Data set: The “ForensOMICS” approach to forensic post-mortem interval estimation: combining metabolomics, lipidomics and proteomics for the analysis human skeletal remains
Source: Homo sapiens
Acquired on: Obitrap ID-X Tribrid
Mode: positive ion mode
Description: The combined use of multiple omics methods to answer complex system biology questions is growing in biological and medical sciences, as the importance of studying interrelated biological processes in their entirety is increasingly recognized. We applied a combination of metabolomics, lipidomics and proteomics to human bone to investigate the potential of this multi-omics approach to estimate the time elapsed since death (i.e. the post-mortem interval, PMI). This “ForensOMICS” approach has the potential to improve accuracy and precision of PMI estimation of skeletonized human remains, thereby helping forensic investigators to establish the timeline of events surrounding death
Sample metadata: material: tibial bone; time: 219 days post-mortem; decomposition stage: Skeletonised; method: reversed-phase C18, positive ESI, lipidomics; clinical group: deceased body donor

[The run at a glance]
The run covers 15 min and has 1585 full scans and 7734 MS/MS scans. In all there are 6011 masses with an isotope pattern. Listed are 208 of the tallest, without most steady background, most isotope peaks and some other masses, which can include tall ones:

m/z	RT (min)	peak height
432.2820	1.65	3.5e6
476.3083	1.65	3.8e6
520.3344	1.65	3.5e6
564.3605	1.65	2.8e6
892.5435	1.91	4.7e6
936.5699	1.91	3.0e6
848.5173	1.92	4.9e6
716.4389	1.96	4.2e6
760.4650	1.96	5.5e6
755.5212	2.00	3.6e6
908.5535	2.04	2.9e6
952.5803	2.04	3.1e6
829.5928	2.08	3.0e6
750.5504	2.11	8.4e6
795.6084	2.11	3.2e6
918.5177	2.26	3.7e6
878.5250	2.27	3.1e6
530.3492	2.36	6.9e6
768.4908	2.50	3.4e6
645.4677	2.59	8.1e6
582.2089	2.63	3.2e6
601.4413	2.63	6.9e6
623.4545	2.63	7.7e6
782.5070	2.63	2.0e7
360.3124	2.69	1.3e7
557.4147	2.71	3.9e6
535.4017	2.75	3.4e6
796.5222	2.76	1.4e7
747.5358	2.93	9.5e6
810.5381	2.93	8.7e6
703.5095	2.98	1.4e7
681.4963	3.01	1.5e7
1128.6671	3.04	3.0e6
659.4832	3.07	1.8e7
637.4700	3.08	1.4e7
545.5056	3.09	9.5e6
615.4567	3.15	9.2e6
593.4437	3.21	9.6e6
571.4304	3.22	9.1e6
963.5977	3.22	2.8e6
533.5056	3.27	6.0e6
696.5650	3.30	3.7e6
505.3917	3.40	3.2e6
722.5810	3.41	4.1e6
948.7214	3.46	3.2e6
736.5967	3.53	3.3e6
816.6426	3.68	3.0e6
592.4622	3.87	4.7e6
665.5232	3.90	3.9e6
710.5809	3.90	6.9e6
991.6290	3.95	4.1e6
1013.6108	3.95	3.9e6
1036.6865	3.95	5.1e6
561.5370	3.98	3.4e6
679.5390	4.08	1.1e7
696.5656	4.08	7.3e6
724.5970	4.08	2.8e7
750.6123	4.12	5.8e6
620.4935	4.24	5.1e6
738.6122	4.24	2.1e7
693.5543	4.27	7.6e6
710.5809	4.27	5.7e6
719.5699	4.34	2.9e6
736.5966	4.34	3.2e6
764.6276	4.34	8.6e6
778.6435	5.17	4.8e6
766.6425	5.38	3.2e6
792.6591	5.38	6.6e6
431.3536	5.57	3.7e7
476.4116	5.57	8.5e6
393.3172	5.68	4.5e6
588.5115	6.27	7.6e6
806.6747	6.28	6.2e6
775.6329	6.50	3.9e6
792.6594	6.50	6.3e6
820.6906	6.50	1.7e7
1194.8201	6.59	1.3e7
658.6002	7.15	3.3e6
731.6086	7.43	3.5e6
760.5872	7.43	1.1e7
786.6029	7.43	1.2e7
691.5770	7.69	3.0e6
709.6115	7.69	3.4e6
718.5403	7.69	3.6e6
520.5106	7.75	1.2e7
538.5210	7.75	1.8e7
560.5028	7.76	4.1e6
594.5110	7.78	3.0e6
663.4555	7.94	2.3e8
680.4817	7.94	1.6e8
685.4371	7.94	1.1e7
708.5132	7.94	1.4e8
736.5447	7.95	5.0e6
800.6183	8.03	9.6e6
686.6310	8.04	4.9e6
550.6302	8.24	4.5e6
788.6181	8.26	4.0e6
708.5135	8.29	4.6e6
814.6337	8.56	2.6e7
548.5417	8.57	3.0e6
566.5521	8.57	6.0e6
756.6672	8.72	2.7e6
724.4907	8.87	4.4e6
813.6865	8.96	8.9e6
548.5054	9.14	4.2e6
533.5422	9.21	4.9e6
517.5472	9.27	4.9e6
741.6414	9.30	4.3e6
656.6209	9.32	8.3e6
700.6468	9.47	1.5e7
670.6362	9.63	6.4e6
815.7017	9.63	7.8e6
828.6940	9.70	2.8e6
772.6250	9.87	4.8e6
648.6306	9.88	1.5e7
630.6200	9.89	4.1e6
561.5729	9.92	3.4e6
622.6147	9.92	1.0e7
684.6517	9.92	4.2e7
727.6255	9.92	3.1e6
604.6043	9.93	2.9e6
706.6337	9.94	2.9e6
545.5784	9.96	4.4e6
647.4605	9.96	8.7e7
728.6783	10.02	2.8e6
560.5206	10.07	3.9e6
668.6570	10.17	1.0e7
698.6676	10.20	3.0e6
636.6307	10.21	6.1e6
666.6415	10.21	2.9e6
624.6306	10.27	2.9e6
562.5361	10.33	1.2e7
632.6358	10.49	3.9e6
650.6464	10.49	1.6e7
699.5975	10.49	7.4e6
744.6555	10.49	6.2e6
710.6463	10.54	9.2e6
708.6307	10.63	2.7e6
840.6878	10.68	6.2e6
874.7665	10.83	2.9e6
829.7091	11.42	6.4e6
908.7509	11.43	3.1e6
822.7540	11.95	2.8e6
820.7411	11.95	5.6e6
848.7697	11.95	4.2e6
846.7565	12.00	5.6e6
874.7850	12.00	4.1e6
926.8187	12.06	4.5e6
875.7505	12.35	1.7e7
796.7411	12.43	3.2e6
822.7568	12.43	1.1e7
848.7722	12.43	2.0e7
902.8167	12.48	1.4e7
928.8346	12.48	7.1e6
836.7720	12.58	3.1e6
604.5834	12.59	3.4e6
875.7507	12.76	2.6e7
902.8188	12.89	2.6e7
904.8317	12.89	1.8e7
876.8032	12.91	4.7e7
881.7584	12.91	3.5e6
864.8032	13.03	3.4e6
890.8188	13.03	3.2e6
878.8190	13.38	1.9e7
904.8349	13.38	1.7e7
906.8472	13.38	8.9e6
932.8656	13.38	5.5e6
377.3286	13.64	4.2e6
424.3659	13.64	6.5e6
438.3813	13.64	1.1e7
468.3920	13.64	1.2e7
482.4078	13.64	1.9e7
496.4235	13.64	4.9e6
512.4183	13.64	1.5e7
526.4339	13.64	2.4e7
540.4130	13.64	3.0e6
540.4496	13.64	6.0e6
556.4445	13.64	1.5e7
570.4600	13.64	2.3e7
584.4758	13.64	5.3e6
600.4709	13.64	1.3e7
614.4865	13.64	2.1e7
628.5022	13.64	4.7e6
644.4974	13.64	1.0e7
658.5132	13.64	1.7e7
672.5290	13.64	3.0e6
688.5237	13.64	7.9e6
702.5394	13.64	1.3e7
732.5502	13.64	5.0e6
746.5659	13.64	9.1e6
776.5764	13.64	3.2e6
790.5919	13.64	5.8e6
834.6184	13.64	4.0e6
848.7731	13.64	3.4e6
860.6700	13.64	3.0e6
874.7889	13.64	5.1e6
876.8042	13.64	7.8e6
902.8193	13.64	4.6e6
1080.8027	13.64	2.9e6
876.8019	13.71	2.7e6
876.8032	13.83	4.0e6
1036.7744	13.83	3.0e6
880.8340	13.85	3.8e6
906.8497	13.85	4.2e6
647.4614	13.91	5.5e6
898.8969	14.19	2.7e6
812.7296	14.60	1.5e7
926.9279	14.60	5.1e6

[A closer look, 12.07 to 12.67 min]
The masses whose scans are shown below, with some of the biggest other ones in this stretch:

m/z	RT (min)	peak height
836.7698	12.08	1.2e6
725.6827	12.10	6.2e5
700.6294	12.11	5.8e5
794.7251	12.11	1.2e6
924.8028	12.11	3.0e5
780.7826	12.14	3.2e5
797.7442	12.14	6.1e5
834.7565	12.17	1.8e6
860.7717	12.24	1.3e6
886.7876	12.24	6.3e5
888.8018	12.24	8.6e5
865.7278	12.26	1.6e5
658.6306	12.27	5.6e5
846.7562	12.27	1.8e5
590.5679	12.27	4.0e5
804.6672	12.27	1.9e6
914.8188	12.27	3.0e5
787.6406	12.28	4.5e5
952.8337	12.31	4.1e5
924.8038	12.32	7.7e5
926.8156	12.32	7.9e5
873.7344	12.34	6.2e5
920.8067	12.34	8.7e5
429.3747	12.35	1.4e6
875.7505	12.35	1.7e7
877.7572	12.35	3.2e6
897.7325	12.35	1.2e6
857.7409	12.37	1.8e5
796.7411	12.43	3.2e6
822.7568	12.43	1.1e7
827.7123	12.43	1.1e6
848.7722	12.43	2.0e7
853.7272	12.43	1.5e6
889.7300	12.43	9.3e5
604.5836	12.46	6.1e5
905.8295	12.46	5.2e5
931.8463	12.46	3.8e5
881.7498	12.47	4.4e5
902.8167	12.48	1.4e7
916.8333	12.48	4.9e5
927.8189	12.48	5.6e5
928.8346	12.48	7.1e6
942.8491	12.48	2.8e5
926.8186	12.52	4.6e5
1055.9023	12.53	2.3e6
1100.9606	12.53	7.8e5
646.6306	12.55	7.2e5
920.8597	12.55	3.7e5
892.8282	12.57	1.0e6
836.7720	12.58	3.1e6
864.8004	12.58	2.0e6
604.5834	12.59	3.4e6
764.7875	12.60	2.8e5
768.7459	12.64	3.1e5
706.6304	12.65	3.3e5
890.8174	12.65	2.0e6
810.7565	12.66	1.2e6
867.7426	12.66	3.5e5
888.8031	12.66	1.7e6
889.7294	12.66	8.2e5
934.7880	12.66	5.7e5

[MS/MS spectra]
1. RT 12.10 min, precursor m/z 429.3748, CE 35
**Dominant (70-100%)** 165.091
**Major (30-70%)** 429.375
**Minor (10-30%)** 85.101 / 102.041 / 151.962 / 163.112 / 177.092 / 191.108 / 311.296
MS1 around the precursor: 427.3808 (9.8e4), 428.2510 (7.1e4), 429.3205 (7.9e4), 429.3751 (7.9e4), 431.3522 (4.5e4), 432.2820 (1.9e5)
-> The ion is C29H49O2+. Class: Prenol lipids.
Candidates for C29H48O2 [M+H]+, with the chance of each: Cc1c(C)c2c(c(C)c1O)CCC(C)(C=CCC(C)CCCC(C)CCCC(C)C)O2: 0.26; other: 0.74
Annotated peaks: 85.101: C6H13+; 163.112: C11H15O+; 165.091: C10H13O2+; 177.092: C11H13O2+; 191.108: C12H15O2+; 429.375: C29H49O2+ (precursor)

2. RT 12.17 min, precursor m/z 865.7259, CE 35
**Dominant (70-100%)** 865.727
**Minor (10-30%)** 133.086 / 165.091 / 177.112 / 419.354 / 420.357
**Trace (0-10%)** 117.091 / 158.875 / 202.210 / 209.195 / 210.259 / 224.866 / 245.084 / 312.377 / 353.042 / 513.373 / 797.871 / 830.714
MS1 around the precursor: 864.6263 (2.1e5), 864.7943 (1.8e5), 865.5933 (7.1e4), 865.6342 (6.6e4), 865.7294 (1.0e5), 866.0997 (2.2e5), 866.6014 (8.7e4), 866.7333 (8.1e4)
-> Ion C54H98NaO6+, likely [M+Na]+ of C54H98O6; structure open. Class: Glycerolipids. This scan alone may not settle the call. The spectrum may be mixed.
Annotated peaks: 117.091: C6H13O2+; 165.091: C10H13O2+; 419.354: C27H47O3+; 865.727: C54H98NaO6+ (precursor)

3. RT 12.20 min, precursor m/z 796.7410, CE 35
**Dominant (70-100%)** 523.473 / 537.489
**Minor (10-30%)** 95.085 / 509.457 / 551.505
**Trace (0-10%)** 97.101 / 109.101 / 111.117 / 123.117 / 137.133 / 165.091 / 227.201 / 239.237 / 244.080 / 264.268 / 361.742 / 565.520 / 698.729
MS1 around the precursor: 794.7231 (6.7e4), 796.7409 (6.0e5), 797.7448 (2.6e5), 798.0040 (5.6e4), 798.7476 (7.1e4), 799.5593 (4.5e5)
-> Level 3: TG 46:0 | C49H94O6 | [M+NH4]+.
Annotated peaks: 95.085: C7H11+; 109.101: C8H13+; 123.117: C9H15+; 509.457: C32H61O4+; 523.473: C33H63O4+; 537.489: C34H65O4+; 551.505: C35H67O4+; 565.520: C36H69O4+

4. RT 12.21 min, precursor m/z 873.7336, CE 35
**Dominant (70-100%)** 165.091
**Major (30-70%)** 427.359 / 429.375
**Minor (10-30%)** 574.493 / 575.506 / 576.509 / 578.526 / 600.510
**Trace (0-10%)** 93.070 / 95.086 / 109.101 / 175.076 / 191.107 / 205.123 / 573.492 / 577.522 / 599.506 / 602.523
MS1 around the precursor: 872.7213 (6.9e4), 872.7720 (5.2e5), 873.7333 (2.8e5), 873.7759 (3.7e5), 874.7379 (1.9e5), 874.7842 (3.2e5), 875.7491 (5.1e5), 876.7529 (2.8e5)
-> Ion formula probably C56H98NaO5+. Another ion of the same compound would help confirm this. The spectrum may be mixed.
Annotated peaks: 93.070: C7H9+; 95.086: C7H11+; 109.101: C8H13+; 165.091: C10H13O2+; 175.076: C11H11O2+; 191.107: C12H15O2+; 205.123: C13H17O2+; 575.506: C37H67O4+; 599.506: C39H67O4+

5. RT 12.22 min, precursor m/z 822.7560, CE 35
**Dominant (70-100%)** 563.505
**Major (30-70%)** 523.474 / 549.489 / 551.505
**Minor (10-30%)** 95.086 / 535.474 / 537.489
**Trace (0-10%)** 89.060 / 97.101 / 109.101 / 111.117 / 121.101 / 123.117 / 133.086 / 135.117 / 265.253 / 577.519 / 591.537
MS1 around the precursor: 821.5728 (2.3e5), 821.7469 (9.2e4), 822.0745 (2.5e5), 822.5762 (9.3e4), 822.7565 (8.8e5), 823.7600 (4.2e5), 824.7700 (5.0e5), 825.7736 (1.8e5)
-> triacylglycerol; TG 48:1; C51H96O6; [M+NH4]+.
Annotated peaks: 95.086: C7H11+; 97.101: C7H13+; 109.101: C8H13+; 123.117: C9H15+; 265.253: C18H33O+; 523.474: C33H63O4+; 535.474: C34H63O4+; 537.489: C34H65O4+; 549.489: C35H65O4+; 551.505: C35H67O4+; 563.505: C36H67O4+; 577.519: C37H69O4+; 591.537: C38H71O4+

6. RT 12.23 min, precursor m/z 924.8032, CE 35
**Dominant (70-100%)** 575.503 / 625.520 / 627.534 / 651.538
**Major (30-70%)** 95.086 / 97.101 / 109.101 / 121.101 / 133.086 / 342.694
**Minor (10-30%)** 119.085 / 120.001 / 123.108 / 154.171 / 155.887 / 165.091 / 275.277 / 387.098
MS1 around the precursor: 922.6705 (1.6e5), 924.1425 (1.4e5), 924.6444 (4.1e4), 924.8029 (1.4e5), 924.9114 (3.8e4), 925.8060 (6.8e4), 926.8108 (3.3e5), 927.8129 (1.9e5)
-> Lipid: TG 56:6 (C59H102O6, [M+NH4]+).
Annotated peaks: 95.086: C7H11+; 97.101: C7H13+; 109.101: C8H13+; 119.085: C9H11+; 121.101: C9H13+; 165.091: C10H13O2+; 575.503: C37H67O4+; 625.520: C41H69O4+; 627.534: C41H71O4+; 651.538: C43H71O4+

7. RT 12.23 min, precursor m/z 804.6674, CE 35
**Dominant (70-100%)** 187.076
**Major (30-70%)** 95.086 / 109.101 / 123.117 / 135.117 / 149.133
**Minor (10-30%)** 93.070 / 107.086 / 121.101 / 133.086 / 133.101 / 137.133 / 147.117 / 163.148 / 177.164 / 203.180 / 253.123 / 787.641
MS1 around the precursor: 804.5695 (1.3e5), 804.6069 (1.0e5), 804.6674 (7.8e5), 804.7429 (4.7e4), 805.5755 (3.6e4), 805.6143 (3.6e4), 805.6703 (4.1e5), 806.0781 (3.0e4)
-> Ion C56H86NO2+, likely [M+NH4]+ of C56H82O2; structure open.
Annotated peaks: 93.070: C7H9+; 95.086: C7H11+; 107.086: C8H11+; 109.101: C8H13+; 121.101: C9H13+; 123.117: C9H15+; 135.117: C10H15+; 137.133: C10H17+; 147.117: C11H15+; 149.133: C11H17+; 163.148: C12H19+; 177.164: C13H21+; 187.076: C12H11O2+; 203.180: C15H23+; 253.123: C17H17O2+; 787.641: C56H83O2+ (NH3 lost)

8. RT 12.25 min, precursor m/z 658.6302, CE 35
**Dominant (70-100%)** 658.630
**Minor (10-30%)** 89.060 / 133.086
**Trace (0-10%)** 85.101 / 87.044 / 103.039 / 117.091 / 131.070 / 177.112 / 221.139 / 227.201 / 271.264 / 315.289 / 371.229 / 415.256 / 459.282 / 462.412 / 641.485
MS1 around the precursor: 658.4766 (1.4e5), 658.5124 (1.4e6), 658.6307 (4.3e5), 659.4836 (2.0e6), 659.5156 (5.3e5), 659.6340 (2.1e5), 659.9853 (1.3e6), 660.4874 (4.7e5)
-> Fragments with one fitting formula: 89.060 C4H9O2+, 87.044 C4H7O2+, 85.101 C6H13+. The spectrum may be mixed.

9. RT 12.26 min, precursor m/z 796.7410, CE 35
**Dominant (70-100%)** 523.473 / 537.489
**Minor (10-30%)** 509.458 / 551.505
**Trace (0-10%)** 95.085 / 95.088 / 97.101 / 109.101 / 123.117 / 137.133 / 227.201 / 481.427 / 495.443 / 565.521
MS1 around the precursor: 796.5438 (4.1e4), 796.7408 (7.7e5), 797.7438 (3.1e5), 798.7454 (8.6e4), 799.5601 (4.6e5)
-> Level 3: TG 46:0 | C49H94O6 | [M+NH4]+.
Annotated peaks: 95.085: C7H11+; 109.101: C8H13+; 123.117: C9H15+; 495.443: C31H59O4+; 509.458: C32H61O4+; 523.473: C33H63O4+; 537.489: C34H65O4+; 551.505: C35H67O4+; 565.521: C36H69O4+

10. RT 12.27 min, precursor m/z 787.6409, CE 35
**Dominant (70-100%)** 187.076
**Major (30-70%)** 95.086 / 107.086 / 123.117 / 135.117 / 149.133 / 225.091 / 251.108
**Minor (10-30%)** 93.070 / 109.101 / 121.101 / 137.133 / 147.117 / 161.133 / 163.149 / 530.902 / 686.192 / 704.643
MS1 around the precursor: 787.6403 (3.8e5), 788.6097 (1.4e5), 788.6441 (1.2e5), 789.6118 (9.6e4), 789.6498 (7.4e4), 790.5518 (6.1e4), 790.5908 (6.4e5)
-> Comes out with scan 7, and the two masses fit one molecule, C56H82O2, as [M+NH4]+ there and [M+H]+ here. So this ion is probably C56H83O2+.
Candidates for C56H82O2 [M+H]+, with the chance of each: CC(=CCCC(C)=CCCC(C)=CCCC(C)=CCC1=C(C)C(=O)c2ccccc2C1=O)CCC=C(C)CCC=C(C)CCC=C(C)CCC=C(C)CCCC(C)C (in silico): 0.10; CCC(C)=CCCC(C)=CCCC(C)=CCCC(C)=CCCC(C)=CCCC(C)=CCCC(C)=CCC(C)CCCC(C)=CCC1=C(C)C(=O)c2ccccc2C1=O: 0.04; other: 0.86
Annotated peaks: 93.070: C7H9+; 95.086: C7H11+; 107.086: C8H11+; 109.101: C8H13+; 121.101: C9H13+; 123.117: C9H15+; 135.117: C10H15+; 137.133: C10H17+; 147.117: C11H15+; 149.133: C11H17+; 161.133: C12H17+; 163.149: C12H19+; 187.076: C12H11O2+; 225.091: C15H13O2+; 251.108: C17H15O2+

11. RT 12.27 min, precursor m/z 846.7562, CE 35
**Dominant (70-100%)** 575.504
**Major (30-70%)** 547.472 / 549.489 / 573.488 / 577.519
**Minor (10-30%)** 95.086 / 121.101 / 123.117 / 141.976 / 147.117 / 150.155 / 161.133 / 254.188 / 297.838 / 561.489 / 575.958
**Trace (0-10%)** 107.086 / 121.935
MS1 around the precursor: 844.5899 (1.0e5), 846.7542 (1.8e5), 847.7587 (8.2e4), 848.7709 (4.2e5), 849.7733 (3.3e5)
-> Ion C53H100NO6+, likely [M+NH4]+ of C53H96O6; structure open. Class: Glycerolipids.
Annotated peaks: 95.086: C7H11+; 107.086: C8H11+; 121.101: C9H13+; 123.117: C9H15+; 147.117: C11H15+; 161.133: C12H17+; 547.472: C35H63O4+; 549.489: C35H65O4+; 561.489: C36H65O4+; 573.488: C37H65O4+; 575.504: C37H67O4+; 577.519: C37H69O4+

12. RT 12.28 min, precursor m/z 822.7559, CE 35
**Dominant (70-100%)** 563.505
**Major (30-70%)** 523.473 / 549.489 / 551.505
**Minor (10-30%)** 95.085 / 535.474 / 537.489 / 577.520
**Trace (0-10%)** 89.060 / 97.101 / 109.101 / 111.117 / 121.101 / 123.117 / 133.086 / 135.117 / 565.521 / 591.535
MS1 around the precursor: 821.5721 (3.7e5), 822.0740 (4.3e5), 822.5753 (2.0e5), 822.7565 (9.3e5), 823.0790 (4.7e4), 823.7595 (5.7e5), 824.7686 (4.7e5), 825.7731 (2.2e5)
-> triacylglycerol; TG 48:1; C51H96O6; [M+NH4]+.
Annotated peaks: 95.085: C7H11+; 97.101: C7H13+; 109.101: C8H13+; 111.117: C8H15+; 123.117: C9H15+; 523.473: C33H63O4+; 535.474: C34H63O4+; 537.489: C34H65O4+; 549.489: C35H65O4+; 551.505: C35H67O4+; 563.505: C36H67O4+; 577.520: C37H69O4+; 591.535: C38H71O4+

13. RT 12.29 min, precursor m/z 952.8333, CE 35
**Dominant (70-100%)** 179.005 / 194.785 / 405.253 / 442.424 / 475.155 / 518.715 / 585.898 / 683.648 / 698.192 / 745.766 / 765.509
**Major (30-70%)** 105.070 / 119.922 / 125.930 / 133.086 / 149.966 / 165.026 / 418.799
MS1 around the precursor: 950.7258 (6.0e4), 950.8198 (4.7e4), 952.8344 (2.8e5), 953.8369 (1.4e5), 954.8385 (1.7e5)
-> The ion is C61H110NO6+. This scan alone may not settle the call. Some main peaks are unassigned, so the spectrum may be mixed.

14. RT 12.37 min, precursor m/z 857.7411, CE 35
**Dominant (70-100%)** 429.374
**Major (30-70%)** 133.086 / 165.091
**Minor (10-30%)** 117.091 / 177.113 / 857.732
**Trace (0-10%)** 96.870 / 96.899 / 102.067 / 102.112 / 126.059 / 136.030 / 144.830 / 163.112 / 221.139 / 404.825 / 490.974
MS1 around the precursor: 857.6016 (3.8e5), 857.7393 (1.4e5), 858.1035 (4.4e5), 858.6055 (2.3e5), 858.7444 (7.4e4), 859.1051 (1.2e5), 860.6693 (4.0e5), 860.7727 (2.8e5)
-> Ion formula probably C58H97O4+. Another ion of the same compound would help confirm this. The spectrum may be mixed.
Annotated peaks: 117.091: C6H13O2+; 163.112: C11H15O+; 165.091: C10H13O2+; 429.374: C29H49O2+; 857.732: C58H97O4+ (precursor)

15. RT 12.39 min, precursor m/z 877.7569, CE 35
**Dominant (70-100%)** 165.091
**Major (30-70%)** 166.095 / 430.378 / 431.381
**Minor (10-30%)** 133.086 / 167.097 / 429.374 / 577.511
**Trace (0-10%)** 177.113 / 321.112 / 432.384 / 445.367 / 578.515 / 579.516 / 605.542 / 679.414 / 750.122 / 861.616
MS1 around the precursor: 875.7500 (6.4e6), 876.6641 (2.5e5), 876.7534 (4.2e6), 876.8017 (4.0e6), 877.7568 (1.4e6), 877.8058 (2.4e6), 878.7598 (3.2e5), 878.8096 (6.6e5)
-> Fragments with one fitting formula: 165.091 C10H13O2+. The spectrum may be mixed.

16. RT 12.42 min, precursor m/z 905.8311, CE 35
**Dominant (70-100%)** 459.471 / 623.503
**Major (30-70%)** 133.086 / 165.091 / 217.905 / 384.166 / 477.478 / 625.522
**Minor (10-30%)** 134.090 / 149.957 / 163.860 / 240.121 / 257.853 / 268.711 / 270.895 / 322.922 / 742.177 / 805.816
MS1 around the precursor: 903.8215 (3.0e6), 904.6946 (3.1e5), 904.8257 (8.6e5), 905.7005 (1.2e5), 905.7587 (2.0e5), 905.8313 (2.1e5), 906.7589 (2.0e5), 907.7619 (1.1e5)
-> Ion formula probably C56H109N2O6+. Another ion of the same compound would help confirm this. The spectrum may be mixed.

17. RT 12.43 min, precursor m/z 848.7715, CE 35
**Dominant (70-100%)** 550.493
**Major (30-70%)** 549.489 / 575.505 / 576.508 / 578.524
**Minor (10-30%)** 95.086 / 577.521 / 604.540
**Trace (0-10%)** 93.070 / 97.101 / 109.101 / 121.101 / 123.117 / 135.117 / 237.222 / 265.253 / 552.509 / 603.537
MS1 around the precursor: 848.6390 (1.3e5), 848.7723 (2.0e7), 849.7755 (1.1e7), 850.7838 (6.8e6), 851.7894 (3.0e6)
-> Lipid: TG 50:2 (C53H98O6, [M+NH4]+). Only the total of carbons and double bonds is known.
Annotated peaks: 95.086: C7H11+; 97.101: C7H13+; 109.101: C8H13+; 121.101: C9H13+; 135.117: C10H15+; 549.489: C35H65O4+; 575.505: C37H67O4+; 577.521: C37H69O4+; 603.537: C39H71O4+

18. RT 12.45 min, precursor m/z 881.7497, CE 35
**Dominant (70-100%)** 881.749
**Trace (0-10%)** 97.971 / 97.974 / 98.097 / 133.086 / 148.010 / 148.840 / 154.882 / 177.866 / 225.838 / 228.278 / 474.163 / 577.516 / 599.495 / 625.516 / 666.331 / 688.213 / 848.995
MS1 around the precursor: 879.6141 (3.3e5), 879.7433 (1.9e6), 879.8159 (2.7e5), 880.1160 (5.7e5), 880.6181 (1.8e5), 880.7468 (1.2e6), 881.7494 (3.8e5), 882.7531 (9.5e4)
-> Ion formula probably C55H100NaO6+. What was isolated is the M+2 isotope of that ion.

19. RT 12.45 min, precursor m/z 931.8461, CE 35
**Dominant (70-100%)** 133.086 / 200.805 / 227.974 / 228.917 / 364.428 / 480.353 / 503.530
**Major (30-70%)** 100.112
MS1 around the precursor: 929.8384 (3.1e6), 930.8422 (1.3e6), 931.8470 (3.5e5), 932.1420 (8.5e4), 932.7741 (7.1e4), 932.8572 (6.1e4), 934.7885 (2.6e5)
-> Ion formula probably C58H111N2O6+. Another ion of the same compound would help confirm this.

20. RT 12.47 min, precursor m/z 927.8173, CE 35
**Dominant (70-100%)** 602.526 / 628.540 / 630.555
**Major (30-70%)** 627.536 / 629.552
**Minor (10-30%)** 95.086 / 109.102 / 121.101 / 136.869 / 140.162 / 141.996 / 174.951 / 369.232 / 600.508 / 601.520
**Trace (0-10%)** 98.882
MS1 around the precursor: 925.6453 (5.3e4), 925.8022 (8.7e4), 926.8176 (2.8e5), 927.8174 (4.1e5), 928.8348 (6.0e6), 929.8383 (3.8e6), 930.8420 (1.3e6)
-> Fragments with one fitting formula: 121.101 C9H13+, 109.102 C8H13+, 95.086 C7H11+.

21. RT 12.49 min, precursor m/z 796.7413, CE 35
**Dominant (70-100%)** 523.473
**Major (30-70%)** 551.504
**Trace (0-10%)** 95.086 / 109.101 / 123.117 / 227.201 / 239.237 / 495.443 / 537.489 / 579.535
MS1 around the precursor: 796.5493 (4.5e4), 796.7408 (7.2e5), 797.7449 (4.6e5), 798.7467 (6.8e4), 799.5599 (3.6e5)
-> Lipid: TG 46:0 (C49H94O6, [M+NH4]+). Only the total of carbons and double bonds is known.
Annotated peaks: 95.086: C7H11+; 495.443: C31H59O4+; 523.473: C33H63O4+; 537.489: C34H65O4+; 551.504: C35H67O4+

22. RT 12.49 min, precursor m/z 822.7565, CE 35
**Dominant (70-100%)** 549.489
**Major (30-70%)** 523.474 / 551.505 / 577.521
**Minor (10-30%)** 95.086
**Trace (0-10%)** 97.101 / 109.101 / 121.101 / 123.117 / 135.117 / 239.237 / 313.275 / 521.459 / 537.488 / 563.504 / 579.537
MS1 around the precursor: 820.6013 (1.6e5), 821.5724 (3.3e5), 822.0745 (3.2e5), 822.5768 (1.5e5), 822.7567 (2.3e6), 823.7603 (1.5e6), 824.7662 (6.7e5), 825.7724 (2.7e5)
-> triacylglycerol; TG 48:1; C51H96O6; [M+NH4]+. Sum composition; the individual chains are not resolved.
Annotated peaks: 95.086: C7H11+; 97.101: C7H13+; 109.101: C8H13+; 521.459: C33H61O4+; 523.474: C33H63O4+; 549.489: C35H65O4+; 551.505: C35H67O4+; 563.504: C36H67O4+; 577.521: C37H69O4+

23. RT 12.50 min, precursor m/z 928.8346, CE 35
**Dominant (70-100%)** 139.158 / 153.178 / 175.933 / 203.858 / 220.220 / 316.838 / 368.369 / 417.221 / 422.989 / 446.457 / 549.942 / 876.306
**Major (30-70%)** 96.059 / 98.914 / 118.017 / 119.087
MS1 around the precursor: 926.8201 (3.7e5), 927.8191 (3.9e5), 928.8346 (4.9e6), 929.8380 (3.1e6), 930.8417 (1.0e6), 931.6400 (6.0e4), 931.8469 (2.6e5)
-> Ion formula probably C59H110NO6+. Some main peaks are unassigned, so the spectrum may be mixed.

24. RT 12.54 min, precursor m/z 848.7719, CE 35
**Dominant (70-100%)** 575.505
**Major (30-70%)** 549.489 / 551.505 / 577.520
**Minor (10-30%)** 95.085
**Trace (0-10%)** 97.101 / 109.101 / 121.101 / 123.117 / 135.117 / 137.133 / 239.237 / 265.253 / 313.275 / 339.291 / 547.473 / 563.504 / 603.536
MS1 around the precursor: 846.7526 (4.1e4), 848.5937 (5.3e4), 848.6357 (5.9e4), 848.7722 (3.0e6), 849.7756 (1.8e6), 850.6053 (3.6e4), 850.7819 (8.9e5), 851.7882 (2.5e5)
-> Lipid: TG 50:2 (C53H98O6, [M+NH4]+). Sum composition; the individual chains are not resolved.
Annotated peaks: 95.085: C7H11+; 109.101: C8H13+; 135.117: C10H15+; 547.473: C35H63O4+; 549.489: C35H65O4+; 551.505: C35H67O4+; 575.505: C37H67O4+; 577.520: C37H69O4+; 603.536: C39H71O4+

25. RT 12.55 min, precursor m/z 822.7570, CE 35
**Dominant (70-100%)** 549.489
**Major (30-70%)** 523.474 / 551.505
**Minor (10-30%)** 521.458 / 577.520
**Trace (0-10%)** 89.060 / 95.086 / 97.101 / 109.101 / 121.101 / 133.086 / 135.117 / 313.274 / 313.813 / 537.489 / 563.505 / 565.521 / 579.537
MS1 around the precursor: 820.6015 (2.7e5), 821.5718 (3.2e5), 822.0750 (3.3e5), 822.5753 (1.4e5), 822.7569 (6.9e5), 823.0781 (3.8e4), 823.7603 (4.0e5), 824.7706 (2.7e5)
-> triacylglycerol; TG 48:1; C51H96O6; [M+NH4]+. Only the total of carbons and double bonds is known.
Annotated peaks: 95.086: C7H11+; 109.101: C8H13+; 121.101: C9H13+; 135.117: C10H15+; 313.274: C19H37O3+; 521.458: C33H61O4+; 523.474: C33H63O4+; 537.489: C34H65O4+; 549.489: C35H65O4+; 551.505: C35H67O4+; 563.505: C36H67O4+; 577.520: C37H69O4+; 579.537: C37H71O4+

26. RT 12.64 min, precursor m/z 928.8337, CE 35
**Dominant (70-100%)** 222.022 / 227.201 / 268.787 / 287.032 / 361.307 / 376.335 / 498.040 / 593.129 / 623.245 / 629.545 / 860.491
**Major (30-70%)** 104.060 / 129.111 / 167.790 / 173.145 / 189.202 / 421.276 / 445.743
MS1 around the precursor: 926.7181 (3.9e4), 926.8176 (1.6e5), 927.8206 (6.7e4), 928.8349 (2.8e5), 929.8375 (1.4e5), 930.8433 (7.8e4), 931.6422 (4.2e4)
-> Ion formula probably C59H110NO6+.

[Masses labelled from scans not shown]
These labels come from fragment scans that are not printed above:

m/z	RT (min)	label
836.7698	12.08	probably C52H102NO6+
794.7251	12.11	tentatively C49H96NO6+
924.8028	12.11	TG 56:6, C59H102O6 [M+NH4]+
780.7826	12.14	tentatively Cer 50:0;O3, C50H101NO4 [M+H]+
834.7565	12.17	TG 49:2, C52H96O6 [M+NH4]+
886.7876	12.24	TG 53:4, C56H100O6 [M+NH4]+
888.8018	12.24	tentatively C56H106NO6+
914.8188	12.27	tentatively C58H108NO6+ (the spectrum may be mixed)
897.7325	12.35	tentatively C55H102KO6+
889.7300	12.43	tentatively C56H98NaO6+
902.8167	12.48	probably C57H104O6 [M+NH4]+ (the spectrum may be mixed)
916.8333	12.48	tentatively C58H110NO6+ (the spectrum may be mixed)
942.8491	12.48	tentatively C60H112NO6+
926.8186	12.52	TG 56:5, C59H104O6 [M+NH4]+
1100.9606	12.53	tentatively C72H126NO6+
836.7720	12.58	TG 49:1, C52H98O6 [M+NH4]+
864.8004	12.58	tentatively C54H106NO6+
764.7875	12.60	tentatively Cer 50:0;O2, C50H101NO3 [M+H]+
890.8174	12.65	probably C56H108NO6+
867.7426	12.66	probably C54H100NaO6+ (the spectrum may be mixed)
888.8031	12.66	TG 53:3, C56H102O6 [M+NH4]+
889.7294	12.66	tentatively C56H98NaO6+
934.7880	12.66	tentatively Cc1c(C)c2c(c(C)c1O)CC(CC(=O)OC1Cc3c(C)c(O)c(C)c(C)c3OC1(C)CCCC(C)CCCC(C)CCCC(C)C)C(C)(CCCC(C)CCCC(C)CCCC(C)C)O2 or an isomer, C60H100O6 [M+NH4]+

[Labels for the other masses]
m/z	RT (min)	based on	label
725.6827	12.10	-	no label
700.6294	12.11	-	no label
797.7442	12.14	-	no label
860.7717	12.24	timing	probably [M+NH4]+ of the molecule that gives 865.7278 (C54H98O6)
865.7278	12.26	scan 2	probably C54H98O6 [M+Na]+ (the spectrum may be mixed)
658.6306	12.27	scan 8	no label
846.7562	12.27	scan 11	probably C53H96O6 [M+NH4]+
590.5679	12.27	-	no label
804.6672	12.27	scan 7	probably C56H82O2 [M+NH4]+
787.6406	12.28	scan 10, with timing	probably [M+H]+ of the molecule that gives 804.6672 (C56H82O2)
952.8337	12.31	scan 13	probably C61H110NO6+ (the spectrum may be mixed)
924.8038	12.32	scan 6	TG 56:6, C59H102O6 [M+NH4]+
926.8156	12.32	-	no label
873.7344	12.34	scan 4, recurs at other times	tentatively C56H98NaO5+ (the spectrum may be mixed) (perhaps background, or a peak's tail)
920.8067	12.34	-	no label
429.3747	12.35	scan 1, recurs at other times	C29H49O2+ (perhaps background, or a peak's tail)
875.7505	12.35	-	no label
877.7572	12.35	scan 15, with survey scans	probably an isotope peak of 875.7505
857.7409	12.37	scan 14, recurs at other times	tentatively C58H97O4+ (the spectrum may be mixed) (perhaps background, or a peak's tail)
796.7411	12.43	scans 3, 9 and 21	TG 46:0, C49H94O6 [M+NH4]+
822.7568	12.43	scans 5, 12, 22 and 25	TG 48:1, C51H96O6 [M+NH4]+
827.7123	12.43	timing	probably [M+Na]+ of the molecule that gives 822.7568 (TG 48:1)
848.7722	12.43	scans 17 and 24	TG 50:2, C53H98O6 [M+NH4]+
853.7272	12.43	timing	probably [M+Na]+ of the molecule that gives 848.7722 (TG 50:2)
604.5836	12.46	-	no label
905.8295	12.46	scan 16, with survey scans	probably an isotope peak of 902.8167, and not the ion that its scan alone suggests
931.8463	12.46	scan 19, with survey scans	probably an isotope peak of 928.8346, and not the ion that its scan alone suggests
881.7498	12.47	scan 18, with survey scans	probably an isotope peak of 879.7430
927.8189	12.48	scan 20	no label
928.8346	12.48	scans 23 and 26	tentatively C59H110NO6+ (the spectrum may be mixed)
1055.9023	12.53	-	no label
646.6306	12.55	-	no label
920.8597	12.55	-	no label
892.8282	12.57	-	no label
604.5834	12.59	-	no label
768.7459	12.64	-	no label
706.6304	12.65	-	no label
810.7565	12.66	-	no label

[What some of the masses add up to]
- At 12.26 min, 2 masses probably come from one molecule, C54H98O6: 865.7278 [M+Na]+ and 860.7717 [M+NH4]+.
- At 12.27 min, 2 masses probably come from one molecule, C56H82O2: 804.6672 [M+NH4]+ and 787.6406 [M+H]+.
- At 12.43 min, 2 masses probably come from one molecule, TG 50:2 (C53H98O6): 848.7722 [M+NH4]+ and 853.7272 [M+Na]+.
- At 12.43 min, 2 masses probably come from one molecule, TG 48:1 (C51H96O6): 822.7568 [M+NH4]+ and 827.7123 [M+Na]+.